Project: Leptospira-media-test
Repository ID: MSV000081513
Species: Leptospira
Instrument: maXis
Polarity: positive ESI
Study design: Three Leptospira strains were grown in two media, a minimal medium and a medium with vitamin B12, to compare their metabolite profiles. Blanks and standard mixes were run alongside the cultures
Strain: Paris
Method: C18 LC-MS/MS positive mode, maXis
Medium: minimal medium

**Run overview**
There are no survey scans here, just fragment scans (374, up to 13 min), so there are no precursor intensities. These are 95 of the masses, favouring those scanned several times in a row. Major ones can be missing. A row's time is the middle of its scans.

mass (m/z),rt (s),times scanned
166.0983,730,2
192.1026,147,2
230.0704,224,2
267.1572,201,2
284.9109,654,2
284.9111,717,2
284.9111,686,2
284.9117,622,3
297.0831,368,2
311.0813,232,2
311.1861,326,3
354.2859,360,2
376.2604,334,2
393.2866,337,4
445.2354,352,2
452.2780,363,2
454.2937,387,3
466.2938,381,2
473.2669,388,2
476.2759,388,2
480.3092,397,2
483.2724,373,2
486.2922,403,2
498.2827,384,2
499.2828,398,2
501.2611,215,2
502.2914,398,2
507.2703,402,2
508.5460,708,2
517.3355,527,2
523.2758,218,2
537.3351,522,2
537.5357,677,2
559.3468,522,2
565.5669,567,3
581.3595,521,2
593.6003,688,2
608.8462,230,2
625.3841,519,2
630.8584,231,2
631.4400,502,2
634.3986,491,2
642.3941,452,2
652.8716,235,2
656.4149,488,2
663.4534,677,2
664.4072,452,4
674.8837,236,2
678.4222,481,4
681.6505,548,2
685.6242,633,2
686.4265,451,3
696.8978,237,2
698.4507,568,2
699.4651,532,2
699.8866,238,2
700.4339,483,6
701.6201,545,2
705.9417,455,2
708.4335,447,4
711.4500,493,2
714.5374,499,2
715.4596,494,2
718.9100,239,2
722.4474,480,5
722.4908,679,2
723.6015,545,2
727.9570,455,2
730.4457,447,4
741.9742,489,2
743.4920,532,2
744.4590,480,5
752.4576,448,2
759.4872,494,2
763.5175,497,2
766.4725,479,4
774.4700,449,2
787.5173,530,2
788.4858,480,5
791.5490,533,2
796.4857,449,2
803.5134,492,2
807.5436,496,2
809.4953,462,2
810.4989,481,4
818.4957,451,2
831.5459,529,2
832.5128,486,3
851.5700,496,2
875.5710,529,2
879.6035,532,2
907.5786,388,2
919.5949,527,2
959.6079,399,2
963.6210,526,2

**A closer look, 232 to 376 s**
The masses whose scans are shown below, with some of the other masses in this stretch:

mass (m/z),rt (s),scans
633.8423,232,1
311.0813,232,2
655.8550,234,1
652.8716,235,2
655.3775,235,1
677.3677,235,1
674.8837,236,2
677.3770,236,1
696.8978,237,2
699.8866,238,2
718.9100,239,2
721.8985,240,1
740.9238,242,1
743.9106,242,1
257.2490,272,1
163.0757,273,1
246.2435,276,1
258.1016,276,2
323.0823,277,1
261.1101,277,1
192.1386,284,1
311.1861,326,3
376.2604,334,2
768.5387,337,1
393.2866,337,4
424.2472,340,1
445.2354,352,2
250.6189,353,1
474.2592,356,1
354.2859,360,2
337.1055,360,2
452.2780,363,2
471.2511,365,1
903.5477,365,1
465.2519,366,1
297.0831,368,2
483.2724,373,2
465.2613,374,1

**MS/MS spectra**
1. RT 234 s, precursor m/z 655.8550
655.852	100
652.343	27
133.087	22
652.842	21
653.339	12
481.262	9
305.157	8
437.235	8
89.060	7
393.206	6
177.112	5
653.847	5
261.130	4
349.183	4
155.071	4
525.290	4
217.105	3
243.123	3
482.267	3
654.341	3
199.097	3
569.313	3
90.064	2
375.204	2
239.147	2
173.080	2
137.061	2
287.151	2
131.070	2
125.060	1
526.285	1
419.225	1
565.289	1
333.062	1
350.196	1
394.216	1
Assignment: Small ions: 155.071 C8H11O3+, 133.087 C6H13O3+, 125.060 C7H9O2+, 89.060 C4H9O2+.

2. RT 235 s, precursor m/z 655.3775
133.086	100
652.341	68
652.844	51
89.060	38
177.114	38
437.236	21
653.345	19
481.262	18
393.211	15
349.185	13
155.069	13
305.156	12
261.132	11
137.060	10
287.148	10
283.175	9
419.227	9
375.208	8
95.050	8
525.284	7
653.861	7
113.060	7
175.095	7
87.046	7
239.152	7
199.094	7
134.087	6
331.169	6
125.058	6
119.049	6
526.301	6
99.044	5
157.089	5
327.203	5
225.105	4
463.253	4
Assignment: Small ions: 137.060 C8H9O2+, 133.086 C6H13O3+, 95.050 C6H7O+, 89.060 C4H9O2+.

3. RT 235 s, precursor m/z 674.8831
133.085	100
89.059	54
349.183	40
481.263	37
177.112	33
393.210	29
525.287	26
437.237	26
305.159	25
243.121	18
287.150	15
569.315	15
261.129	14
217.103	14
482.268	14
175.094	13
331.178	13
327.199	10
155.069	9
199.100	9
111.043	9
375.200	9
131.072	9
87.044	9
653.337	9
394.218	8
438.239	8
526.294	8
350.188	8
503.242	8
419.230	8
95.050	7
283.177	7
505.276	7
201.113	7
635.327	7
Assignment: Small ions: 95.050 C6H7O+, 89.059 C4H9O2+, 87.044 C4H7O2+.

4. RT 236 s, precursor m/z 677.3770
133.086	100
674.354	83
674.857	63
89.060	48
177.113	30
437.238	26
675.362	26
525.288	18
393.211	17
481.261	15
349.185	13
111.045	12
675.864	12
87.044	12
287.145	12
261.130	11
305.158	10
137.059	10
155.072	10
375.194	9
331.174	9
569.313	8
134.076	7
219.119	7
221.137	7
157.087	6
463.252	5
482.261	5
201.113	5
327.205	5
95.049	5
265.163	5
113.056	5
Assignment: Small ions: 157.087 C8H13O3+, 111.045 C6H7O2+, 89.060 C4H9O2+, 87.044 C4H7O2+.

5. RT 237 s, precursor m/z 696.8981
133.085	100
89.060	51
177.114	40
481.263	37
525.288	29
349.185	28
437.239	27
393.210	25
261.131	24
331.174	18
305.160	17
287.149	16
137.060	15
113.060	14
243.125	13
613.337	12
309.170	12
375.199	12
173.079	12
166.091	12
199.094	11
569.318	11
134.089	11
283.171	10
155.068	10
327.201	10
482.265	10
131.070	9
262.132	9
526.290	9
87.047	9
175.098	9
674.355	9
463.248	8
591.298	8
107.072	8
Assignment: Small ions: 113.060 C6H9O2+, 89.060 C4H9O2+.

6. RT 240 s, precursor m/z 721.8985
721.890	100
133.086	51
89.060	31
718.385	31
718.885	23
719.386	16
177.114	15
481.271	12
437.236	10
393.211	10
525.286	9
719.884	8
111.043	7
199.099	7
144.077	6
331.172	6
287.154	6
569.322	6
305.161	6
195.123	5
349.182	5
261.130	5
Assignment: Small ions: 133.086 C6H13O3+, 89.060 C4H9O2+.

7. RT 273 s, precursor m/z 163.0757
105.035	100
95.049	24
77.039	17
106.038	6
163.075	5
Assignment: The ion is C10H11O2+. May be an in-source fragment. Some main peaks are unassigned, so the spectrum may be mixed.

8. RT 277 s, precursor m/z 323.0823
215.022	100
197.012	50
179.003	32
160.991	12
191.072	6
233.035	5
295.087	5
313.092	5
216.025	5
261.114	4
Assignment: Likely metal adduct ion. Confidence 0.58.

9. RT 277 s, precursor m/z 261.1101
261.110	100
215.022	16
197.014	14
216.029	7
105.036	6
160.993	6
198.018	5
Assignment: The ion is C13H18NaO4+. Another ion of the same compound would help confirm this.

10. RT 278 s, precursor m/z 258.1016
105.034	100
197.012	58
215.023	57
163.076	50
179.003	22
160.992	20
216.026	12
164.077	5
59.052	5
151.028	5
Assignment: Probably not a sample metabolite as such: calcium adduct ion, CaC10H20NO4+. Confidence 0.52.

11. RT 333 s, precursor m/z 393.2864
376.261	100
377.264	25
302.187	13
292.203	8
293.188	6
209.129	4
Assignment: Tentatively CC(C)(C)C(=O)Nc1cc(NC(=O)C(C)(C)C)cc(NC(=O)C(C)(C)C)c1 (C21H33N3O3, [M+NH4]+). Confidence 0.67. Class: Benzene and substituted derivatives.
Peaks:
- 376.261 C21H34N3O3+ loss of NH3
- 302.187 C19H26O3+•
- 292.203 C16H26N3O2+
- 209.129 C11H17N2O2+
Structure candidates for C21H33N3O3 [M+NH4]+, most likely first:
- CC(C)(C)C(=O)Nc1cc(NC(=O)C(C)(C)C)cc(NC(=O)C(C)(C)C)c1 (67%)
- N-[3,5-bis(2-methylbutanoylamino)phenyl]-2-methylbutanamide, CCC(C)C(=O)Nc1cc(NC(=O)C(C)CC)cc(NC(=O)C(C)CC)c1 (5%)
- something else (28%)

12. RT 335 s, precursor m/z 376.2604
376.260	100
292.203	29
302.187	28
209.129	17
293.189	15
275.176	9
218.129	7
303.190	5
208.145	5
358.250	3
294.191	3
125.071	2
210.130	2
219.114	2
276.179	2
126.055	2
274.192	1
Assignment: Elutes with scan 11, and together they fit one molecule, C21H33N3O3, as [M+NH4]+ there and [M+H]+ here. [M+H]+ of C21H33N3O3, probably CC(C)(C)C(=O)Nc1cc(NC(=O)C(C)(C)C)cc(NC(=O)C(C)(C)C)c1. Confidence 0.71. Class: Benzene and substituted derivatives.
Peaks:
- 376.260 C21H34N3O3+ precursor
- 358.250 C21H32N3O2+ loss of H2O
- 302.187 C17H24N3O2+ loss of C4H10O
- 292.203 C16H26N3O2+ loss of C5H8O
- 275.176 C16H23N2O2+
- 274.192 C16H24N3O+
- 218.129 C12H16N3O+
- 209.129 C11H17N2O2+
- 208.145 C11H18N3O+
- 126.055 C6H8NO2+
- 125.071 C6H9N2O+
Structure candidates for C21H33N3O3 [M+H]+, most likely first:
- CC(C)(C)C(=O)Nc1cc(NC(=O)C(C)(C)C)cc(NC(=O)C(C)(C)C)c1 (71%)
- something else (29%)

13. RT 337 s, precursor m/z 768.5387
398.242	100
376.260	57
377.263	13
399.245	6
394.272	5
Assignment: Comes out with scan 12, and together they fit one molecule, C21H33N3O3, as [M+H]+ there and [2M+NH4]+ here. Tentatively CC(C)(C)C(=O)Nc1cc(NC(=O)C(C)(C)C)cc(NC(=O)C(C)(C)C)c1 (C21H33N3O3, [2M+NH4]+). Confidence 0.64. Class: Benzene and substituted derivatives. Another ion of the same compound would help confirm this.
Peaks:
- 376.260 C21H34N3O3+

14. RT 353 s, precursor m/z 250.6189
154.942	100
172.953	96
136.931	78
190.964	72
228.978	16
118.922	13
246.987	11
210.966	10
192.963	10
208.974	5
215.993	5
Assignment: Likely inorganic or metal-containing ion. Confidence 0.65.

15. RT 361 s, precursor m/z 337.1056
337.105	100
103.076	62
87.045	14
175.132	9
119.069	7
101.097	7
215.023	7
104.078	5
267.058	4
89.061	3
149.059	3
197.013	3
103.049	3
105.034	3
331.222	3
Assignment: Tentatively Diethylene glycol dibenzoate, O=C(OCCOCCOC(=O)c1ccccc1)c1ccccc1 (C18H18O5, [M+Na]+). A better scan would help confirm this. Confidence 0.69.
Peaks:
- 337.105 C18H18NaO5+ precursor
- 149.059 C9H9O2+
- 105.034 C7H5O+
- 103.076 C5H11O2+
- 87.045 C4H7O2+
Structure candidates for C18H18O5 [M+Na]+, most likely first:
- Diethylene glycol dibenzoate, O=C(OCCOCCOC(=O)c1ccccc1)c1ccccc1 (69%)
- something else (31%)

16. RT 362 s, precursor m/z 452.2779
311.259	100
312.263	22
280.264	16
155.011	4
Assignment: [M+H]+ of LPE 16:1, C21H42NO7P (rule-based lipid annotation).
Peaks:
- 311.259 C19H35O3+
- 280.264 C18H34NO+
- 155.011 C3H8O5P+

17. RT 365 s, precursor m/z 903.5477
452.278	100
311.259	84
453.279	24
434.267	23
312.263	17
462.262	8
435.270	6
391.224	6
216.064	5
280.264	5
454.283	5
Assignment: Appears at about the same time as scan 16, and together they fit one molecule, C21H42NO7P, as [M+H]+ there and [2M+H]+ here. So this ion is probably C42H85N2O14P2+.
Peaks:
- 311.259 C19H35O3+
- 280.264 C18H34NO+

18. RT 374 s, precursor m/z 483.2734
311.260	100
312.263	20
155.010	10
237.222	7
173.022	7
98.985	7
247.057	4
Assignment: A weak lead: LPG 16:1, C22H43O9P, [M+H]+. Confidence 0.52.
Peaks:
- 311.260 C19H35O3+
- 247.057 C6H16O8P+
- 237.222 C16H29O+
- 155.010 C3H8O5P+

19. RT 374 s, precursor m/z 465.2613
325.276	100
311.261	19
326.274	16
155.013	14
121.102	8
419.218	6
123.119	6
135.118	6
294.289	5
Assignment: The ion is C22H42O8P+. Another ion of the same compound would help confirm this.

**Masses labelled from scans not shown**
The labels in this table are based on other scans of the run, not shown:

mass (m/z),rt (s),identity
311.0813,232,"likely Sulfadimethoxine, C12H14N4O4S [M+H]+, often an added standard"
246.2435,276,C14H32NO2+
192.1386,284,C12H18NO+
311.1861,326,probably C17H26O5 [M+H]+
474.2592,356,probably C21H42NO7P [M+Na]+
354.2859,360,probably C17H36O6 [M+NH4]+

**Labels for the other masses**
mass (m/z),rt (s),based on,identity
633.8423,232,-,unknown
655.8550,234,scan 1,unknown
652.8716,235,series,"probably a PEG-type polymer or detergent, in a series with steps of C2H4O"
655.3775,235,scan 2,unknown
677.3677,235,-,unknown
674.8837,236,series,"probably a PEG-type polymer or detergent, in a series with steps of C2H4O"
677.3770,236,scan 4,unknown
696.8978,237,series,"probably a PEG-type polymer or detergent, in a series with steps of C2H4O"
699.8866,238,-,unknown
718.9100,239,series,"probably a PEG-type polymer or detergent, in a series with steps of C2H4O"
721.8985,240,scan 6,unknown
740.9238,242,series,"probably a PEG-type polymer or detergent, in a series with steps of C2H4O"
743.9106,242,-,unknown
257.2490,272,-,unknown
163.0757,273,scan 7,probably C10H11O2+ (the spectrum may be mixed)
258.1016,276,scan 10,probably a calcium adduct ion
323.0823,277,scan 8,probably a metal adduct ion
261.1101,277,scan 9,probably C13H18NaO4+
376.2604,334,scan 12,"likely CC(C)(C)C(=O)Nc1cc(NC(=O)C(C)(C)C)cc(NC(=O)C(C)(C)C)c1, C21H33N3O3 [M+H]+, usually a lab contaminant"
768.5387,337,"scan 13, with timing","probably [2M+NH4]+ of the molecule that gives 376.2604 (C21H33N3O3), usually a lab contaminant"
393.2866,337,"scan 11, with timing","probably [M+NH4]+ of the molecule that gives 376.2604 (C21H33N3O3), usually a lab contaminant"
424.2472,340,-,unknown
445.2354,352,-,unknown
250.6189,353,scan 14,probably an inorganic or metal-containing ion
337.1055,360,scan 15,"tentatively Diethylene glycol dibenzoate, C18H18O5 [M+Na]+, usually a lab contaminant"
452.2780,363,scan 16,"LPE 16:1, C21H42NO7P [M+H]+"
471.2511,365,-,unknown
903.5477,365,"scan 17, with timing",probably [2M+H]+ of the molecule that gives 452.2780 (LPE 16:1)
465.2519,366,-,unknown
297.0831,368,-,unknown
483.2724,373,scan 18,"tentatively LPG 16:1, C22H43O9P [M+H]+"
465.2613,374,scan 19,probably C22H42O8P+

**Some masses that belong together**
- At 334 s, 3 masses probably come from one molecule, likely CC(C)(C)C(=O)Nc1cc(NC(=O)C(C)(C)C)cc(NC(=O)C(C)(C)C)c1 (C21H33N3O3), usually a lab contaminant: 376.2604 [M+H]+, 393.2866 [M+NH4]+ and 768.5387 [2M+NH4]+.
- At 363 s, 2 masses probably come from one molecule, LPE 16:1 (C21H42NO7P): 452.2780 [M+H]+ and 903.5477 [2M+H]+.